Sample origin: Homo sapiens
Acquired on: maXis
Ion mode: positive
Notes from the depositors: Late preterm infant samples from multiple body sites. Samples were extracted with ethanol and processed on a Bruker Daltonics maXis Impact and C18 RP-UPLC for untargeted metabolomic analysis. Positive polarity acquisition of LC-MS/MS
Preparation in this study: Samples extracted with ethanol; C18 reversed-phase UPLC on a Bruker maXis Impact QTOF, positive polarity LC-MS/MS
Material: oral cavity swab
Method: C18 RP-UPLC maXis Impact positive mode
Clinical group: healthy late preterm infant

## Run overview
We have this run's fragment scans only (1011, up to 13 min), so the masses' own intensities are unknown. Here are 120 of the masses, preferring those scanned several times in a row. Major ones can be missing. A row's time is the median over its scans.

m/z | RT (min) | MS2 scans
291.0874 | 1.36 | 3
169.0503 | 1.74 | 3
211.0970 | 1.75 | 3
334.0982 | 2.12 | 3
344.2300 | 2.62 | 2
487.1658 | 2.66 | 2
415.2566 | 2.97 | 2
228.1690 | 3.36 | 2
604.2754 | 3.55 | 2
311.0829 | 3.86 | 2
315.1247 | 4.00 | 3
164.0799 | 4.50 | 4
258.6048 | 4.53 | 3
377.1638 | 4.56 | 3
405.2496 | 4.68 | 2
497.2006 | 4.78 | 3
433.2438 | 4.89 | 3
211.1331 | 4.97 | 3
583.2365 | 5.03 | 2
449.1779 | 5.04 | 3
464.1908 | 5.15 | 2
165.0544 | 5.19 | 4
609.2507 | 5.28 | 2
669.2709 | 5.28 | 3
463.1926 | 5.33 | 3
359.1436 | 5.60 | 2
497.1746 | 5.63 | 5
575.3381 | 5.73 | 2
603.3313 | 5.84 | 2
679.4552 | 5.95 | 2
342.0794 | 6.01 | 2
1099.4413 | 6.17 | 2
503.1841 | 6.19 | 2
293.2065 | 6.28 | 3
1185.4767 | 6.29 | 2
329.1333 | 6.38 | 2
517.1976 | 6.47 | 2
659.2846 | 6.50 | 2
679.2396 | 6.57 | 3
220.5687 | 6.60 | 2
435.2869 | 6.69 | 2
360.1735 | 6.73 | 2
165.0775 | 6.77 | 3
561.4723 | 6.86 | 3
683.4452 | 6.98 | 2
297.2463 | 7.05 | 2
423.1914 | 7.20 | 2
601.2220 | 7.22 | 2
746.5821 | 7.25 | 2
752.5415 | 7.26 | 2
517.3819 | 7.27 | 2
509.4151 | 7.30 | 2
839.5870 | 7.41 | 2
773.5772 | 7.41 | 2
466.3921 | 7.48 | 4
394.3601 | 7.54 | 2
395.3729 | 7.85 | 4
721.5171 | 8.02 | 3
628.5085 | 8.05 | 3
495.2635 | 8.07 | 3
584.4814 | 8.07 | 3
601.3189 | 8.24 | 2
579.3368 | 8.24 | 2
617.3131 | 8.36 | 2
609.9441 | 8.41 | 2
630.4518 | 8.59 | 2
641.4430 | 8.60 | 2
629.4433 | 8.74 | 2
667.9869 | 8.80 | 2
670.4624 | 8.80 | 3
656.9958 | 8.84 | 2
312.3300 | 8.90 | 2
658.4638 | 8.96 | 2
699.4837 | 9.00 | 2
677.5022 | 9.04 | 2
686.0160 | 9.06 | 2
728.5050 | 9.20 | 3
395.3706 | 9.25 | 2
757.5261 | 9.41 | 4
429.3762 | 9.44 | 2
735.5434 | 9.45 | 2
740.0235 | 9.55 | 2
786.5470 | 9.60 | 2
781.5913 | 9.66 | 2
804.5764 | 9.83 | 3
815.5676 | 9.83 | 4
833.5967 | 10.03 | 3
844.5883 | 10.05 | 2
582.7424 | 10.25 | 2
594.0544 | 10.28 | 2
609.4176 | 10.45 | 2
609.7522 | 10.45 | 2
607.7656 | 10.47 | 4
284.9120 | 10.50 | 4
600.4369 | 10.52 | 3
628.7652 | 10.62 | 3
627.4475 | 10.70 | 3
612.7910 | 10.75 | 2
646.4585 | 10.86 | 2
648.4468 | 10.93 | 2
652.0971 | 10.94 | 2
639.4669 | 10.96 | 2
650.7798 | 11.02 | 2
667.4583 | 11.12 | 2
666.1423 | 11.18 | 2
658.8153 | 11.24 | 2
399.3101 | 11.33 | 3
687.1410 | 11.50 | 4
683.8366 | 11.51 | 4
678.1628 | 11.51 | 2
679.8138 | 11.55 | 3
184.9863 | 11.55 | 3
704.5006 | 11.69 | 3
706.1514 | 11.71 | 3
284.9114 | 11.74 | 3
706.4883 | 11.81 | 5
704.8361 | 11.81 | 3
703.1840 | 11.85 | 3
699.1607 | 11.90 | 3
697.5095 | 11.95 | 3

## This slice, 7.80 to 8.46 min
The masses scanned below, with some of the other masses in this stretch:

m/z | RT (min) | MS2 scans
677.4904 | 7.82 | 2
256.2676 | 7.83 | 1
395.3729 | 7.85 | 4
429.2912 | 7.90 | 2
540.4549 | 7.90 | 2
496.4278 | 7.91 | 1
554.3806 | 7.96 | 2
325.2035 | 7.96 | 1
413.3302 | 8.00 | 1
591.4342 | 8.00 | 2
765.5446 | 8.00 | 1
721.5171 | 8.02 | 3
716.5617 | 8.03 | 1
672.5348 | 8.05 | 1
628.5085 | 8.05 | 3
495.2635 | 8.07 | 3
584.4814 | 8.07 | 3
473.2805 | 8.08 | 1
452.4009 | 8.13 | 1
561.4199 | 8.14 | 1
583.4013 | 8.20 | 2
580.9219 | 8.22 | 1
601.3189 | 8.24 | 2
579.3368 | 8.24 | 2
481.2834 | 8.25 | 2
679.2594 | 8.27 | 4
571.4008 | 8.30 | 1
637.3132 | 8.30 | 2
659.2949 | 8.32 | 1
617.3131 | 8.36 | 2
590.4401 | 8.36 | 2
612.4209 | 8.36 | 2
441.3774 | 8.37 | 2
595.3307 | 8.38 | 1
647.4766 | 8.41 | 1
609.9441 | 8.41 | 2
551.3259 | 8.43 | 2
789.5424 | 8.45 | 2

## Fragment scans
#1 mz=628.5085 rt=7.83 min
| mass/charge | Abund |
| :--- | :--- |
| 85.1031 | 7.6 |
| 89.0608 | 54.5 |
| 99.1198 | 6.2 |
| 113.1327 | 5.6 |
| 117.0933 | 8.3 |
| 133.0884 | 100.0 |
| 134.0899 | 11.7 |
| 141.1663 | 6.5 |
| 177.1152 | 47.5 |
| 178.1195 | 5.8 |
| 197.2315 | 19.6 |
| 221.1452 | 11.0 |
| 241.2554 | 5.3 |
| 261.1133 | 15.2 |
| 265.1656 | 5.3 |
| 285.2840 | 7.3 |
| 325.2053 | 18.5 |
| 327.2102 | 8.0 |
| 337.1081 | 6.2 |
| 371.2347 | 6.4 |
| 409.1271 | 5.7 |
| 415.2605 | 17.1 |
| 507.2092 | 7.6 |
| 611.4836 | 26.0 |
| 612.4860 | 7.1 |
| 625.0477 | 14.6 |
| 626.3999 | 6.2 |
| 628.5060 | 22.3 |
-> Losses from the precursor: NH3 to 611.4836. By mass alone: 141.1663 C10H21+, 113.1327 C8H17+, 89.0608 C4H9O2+, 85.1031 C6H13+. Often a marker: 89.0608 (polyethylene glycol unit); isomers are possible.

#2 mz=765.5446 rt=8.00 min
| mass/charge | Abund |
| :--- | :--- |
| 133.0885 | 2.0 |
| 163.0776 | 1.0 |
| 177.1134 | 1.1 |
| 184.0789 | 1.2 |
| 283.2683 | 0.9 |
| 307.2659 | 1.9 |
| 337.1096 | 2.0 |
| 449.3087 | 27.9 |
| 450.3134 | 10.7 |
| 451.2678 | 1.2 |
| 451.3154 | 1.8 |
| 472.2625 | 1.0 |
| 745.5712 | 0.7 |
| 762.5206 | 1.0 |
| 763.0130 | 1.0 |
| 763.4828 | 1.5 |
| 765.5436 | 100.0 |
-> Best ion formula, uncertain: C42H79NaO8P+. This ion alone may not settle the call. Estimated probability 0.76.

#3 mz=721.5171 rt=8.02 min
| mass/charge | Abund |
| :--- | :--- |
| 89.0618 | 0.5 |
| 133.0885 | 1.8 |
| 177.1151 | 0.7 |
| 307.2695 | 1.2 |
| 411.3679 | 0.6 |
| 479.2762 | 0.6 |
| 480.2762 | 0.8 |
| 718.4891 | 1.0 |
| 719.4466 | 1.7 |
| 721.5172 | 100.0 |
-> Best ion formula, uncertain: C36H74NaO12+. This ion alone may not settle the call.

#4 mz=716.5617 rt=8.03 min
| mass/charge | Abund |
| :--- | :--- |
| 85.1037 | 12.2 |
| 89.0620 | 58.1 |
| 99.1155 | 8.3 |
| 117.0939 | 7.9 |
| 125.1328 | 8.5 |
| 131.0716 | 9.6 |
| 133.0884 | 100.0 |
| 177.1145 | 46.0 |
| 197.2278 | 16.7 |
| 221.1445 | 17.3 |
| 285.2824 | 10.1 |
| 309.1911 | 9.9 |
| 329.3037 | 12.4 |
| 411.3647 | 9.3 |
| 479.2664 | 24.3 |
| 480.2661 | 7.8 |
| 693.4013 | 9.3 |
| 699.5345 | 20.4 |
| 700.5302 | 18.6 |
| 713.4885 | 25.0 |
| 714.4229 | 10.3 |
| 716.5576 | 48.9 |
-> Losses from the precursor: NH3 to 699.5345. Best ion formula, uncertain: C36H78NO12+. This scan alone may not settle the call. Estimated probability 0.65.
Chance of each structure for C36H74O12 [M+NH4]+:
- CCCCCCCCCCCCCCOCCOCCOCCOCCOCCOCCOCCOCCOCCOCCOCCO 18%
- other 82%

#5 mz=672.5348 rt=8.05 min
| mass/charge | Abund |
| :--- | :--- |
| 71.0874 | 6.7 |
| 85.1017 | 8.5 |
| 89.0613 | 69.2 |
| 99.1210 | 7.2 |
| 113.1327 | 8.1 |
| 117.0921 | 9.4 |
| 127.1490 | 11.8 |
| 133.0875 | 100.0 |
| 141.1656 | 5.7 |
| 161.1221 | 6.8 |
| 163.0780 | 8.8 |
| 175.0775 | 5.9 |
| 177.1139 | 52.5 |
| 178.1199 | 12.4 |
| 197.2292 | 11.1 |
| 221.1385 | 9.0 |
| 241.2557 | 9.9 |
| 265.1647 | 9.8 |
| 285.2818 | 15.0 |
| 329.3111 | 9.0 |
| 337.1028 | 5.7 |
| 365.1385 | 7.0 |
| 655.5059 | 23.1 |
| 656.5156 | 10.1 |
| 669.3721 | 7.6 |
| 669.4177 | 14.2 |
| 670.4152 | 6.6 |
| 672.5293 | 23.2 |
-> Losses from the precursor: NH3 to 655.5059. C34H74NO11+; most likely C34H70O11 as [M+NH4]+. No structure assigned. This scan alone may not settle the call. Estimated probability 0.81.
Chance of each structure for C34H70O11 [M+NH4]+:
- CCCCCCCCCCCCCCOCCOCCOCCOCCOCCOCCOCCOCCOCCOCCO 40%
- other 60%

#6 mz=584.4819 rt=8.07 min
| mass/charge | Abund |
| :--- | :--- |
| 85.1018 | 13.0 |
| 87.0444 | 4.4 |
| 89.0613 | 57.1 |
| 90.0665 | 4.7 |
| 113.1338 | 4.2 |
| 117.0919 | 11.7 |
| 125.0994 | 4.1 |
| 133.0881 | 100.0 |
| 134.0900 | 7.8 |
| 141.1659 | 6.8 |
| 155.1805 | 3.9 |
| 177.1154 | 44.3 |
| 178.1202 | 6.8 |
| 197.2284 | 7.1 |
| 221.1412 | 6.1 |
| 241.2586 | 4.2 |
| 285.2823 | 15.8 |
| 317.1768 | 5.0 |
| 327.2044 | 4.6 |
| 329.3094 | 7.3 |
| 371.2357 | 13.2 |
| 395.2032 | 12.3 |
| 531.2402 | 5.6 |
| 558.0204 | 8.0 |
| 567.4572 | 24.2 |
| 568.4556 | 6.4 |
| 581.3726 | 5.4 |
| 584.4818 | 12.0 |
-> Losses from the precursor: NH3 to 567.4572. Best ion formula, uncertain: C34H66NO6+. The call may need more than this one scan. Estimated probability 0.61.

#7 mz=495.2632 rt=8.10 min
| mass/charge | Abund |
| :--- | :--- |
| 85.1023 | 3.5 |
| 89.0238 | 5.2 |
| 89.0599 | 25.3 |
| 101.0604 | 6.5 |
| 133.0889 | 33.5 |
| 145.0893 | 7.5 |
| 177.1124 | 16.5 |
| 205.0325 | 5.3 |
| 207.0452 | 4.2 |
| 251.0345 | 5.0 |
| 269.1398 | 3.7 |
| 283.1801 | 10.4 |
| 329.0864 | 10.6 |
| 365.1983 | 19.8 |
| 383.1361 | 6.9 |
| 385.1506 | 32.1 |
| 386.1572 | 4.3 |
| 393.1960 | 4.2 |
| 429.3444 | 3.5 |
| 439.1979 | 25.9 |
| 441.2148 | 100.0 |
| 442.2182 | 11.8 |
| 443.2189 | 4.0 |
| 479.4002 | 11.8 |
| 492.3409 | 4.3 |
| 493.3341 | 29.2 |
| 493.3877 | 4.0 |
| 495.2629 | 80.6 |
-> Best ion formula, uncertain: C30H40O4P+. This scan alone may not settle the call.

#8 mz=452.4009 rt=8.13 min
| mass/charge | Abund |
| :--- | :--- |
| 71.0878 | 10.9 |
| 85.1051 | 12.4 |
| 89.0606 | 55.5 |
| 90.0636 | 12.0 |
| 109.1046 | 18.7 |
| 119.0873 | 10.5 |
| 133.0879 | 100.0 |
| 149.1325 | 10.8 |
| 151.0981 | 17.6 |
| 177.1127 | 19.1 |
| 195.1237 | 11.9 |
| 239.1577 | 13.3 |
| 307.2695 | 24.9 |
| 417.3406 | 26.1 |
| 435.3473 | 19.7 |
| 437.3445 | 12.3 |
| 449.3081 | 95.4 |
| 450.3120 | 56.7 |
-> Best ion formula, uncertain: C24H54NO6+. This scan alone may not settle the call.

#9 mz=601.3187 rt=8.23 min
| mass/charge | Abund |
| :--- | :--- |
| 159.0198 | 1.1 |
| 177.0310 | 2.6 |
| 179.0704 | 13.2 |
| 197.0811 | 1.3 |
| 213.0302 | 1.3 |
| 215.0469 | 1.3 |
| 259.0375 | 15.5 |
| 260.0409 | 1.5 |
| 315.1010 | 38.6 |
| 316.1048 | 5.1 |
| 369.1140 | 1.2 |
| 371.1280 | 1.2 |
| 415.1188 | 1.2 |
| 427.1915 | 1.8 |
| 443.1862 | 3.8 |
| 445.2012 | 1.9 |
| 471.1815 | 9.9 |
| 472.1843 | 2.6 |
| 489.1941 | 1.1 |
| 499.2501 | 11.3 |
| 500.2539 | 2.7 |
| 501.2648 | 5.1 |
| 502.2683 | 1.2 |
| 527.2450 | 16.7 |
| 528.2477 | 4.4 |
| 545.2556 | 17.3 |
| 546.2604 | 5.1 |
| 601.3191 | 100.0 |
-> Losses from the precursor: C4H8 to 545.2556. C28H51NaO10P+; most likely C28H51O10P as [M+Na]+. No structure assigned. This scan alone may not settle the call. Estimated probability 0.73.

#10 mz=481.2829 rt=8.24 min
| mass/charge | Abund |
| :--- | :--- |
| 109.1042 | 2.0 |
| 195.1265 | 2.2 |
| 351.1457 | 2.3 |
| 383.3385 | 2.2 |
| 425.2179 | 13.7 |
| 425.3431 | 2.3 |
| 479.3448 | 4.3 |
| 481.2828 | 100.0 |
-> Best ion formula, uncertain: C32H37N2O2+. This scan alone may not settle the call.

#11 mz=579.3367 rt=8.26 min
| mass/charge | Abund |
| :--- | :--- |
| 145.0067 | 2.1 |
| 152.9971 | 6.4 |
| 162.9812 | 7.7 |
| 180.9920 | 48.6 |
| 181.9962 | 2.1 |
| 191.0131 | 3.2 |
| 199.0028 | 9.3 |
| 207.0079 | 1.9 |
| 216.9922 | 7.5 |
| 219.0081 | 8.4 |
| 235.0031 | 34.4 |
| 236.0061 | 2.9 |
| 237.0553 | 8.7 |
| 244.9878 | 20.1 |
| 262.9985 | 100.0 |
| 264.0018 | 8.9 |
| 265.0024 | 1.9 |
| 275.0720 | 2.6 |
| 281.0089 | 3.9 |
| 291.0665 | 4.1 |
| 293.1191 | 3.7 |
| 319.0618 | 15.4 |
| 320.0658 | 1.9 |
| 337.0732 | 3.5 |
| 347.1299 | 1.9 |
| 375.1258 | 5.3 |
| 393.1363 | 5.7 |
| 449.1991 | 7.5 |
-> Elutes with scan 9, and together they fit one molecule, C28H51O10P, as [M+Na]+ there and [M+H]+ here. The ion is then C28H52O10P+.

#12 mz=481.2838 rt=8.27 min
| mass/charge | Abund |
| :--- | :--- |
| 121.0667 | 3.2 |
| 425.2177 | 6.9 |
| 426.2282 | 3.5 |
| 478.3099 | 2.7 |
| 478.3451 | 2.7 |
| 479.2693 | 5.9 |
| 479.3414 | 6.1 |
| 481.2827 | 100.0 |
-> Best ion formula, uncertain: C32H37N2O2+. This scan alone may not settle the call.

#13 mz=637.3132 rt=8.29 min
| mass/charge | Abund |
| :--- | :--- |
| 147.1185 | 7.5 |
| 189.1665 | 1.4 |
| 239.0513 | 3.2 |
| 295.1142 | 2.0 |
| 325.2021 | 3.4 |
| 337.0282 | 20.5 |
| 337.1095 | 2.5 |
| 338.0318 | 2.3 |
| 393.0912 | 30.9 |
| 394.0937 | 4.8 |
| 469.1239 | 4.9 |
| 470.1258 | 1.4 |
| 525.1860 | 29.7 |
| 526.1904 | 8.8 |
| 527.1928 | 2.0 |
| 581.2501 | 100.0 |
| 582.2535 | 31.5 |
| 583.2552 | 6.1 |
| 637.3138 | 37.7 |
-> Losses from the precursor: C4H8 to 581.2501. Ranked ion formulas (unconfirmed): C29H49O15+, score 0.09.

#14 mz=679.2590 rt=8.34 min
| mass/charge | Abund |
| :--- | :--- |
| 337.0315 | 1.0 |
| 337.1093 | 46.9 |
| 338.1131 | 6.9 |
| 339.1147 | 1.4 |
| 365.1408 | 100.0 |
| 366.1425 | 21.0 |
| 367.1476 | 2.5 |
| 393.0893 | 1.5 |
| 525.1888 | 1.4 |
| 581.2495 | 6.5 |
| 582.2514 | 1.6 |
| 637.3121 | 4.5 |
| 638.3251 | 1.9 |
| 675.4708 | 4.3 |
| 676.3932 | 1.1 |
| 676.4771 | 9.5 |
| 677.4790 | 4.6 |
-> Ranked ion formulas (unconfirmed): C33H43O15+, score 0.41; C31H44NaO15+, score 0.09.

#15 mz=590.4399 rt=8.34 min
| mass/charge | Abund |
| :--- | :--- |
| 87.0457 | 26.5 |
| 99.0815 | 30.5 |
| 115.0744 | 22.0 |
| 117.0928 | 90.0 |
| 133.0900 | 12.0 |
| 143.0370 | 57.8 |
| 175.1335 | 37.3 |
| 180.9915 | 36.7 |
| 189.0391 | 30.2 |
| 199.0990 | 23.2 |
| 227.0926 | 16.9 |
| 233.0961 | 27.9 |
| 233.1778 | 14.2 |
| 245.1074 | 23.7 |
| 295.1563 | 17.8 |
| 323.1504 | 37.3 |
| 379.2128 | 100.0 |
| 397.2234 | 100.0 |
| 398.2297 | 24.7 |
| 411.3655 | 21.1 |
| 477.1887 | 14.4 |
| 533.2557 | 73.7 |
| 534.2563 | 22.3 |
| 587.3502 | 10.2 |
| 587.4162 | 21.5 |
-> By mass alone: 87.0457 C4H7O2+. Ranked ion formulas (unconfirmed): C35H60NO6+, score 0.12.

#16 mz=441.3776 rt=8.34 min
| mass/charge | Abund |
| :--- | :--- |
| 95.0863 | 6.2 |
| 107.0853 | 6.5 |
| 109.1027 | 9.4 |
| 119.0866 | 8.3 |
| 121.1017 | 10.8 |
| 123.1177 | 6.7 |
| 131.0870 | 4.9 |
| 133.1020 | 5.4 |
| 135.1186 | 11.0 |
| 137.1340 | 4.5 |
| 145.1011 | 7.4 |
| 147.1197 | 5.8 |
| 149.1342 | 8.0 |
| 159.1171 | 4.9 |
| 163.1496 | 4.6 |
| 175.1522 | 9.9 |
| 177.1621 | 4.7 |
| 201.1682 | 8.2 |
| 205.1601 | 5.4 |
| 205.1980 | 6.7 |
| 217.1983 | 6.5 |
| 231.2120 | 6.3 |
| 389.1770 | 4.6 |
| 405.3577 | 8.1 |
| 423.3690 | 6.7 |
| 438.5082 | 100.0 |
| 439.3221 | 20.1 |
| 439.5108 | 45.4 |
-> Ion formula C30H49O2+; adduct and structure open. This scan alone may not settle the call. Much of the strong signal is not assigned to this ion.

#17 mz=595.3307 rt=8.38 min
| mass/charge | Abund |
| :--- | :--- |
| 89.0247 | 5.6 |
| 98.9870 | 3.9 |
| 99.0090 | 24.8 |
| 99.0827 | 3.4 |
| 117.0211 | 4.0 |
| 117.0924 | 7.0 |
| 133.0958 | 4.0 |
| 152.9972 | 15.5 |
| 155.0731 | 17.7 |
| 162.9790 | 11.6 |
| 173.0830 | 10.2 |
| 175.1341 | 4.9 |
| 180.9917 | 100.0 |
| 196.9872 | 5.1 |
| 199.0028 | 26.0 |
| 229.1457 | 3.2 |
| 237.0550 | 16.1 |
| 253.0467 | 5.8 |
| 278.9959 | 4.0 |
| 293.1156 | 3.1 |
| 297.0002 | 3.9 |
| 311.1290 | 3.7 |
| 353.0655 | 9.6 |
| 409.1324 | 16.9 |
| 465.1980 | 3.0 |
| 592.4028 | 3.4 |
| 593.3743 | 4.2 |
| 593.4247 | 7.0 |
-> Best ion formula, uncertain: C28H52O11P+. Estimated probability 0.65.

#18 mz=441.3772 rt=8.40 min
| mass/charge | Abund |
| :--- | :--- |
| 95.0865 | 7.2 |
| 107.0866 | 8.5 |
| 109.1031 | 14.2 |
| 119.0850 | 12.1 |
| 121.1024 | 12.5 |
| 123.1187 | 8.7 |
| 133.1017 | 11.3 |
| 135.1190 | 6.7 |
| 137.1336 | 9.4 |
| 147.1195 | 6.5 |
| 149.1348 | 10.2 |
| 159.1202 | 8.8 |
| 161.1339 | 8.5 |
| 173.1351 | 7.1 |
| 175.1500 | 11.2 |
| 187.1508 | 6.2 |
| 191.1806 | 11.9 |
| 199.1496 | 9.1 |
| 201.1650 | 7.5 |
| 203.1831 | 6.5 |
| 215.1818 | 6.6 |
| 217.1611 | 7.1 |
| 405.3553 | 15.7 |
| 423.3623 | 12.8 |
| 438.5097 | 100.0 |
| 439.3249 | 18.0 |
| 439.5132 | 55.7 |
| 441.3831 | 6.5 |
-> Losses from the precursor: 2 H2O to 405.3553. C30H49O2+; most likely C30H48O2 as [M+H]+. No structure assigned. Much of the strong signal is not assigned to this ion.

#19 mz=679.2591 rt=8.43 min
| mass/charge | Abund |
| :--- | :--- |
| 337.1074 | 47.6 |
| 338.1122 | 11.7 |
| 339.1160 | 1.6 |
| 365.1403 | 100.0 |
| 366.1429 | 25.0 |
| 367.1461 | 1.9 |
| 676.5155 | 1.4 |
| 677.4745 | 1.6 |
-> Ranked ion formulas (unconfirmed): C33H43O15+, score 0.44.

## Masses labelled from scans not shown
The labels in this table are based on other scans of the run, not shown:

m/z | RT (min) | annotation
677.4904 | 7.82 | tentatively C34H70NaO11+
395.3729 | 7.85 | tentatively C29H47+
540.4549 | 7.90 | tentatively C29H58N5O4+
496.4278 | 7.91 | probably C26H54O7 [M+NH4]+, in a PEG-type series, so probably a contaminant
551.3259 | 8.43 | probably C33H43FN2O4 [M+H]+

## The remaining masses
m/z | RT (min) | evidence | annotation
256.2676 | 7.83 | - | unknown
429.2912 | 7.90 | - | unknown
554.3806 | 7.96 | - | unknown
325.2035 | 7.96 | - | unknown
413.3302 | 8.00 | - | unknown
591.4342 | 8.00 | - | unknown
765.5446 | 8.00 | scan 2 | tentatively C42H79NaO8P+
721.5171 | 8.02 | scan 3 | tentatively C36H74NaO12+
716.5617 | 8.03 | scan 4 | tentatively C36H78NO12+, in a PEG-type series, so probably a contaminant
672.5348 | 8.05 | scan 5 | probably C34H70O11 [M+NH4]+, in a PEG-type series, so probably a contaminant
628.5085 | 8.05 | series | likely a PEG-type polymer or detergent, one of a series with steps of C2H4O
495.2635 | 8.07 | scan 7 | tentatively C30H40O4P+
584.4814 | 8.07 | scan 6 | tentatively C34H66NO6+, in a PEG-type series, so probably a contaminant
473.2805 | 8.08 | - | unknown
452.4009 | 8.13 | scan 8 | tentatively C24H54NO6+, in a PEG-type series, so probably a contaminant
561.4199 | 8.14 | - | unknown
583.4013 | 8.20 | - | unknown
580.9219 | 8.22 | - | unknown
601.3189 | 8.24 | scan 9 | probably C28H51O10P [M+Na]+
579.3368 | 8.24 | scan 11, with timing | probably [M+H]+ of the molecule that gives 601.3189 (C28H51O10P)
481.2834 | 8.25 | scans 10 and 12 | tentatively C32H37N2O2+
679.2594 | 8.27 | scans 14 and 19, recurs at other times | unknown (perhaps background, or a peak's tail)
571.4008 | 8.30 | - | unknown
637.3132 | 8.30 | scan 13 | unknown
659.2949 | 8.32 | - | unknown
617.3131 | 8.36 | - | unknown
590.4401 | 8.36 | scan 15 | unknown
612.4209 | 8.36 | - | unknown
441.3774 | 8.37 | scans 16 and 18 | probably C30H48O2 [M+H]+ (the spectrum may be mixed)
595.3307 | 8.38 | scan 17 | tentatively C28H52O11P+
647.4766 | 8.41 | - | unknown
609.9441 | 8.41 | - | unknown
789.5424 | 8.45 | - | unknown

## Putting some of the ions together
- At 8.24 min, 2 masses probably come from one molecule, C28H51O10P: 601.3189 [M+Na]+ and 579.3368 [M+H]+.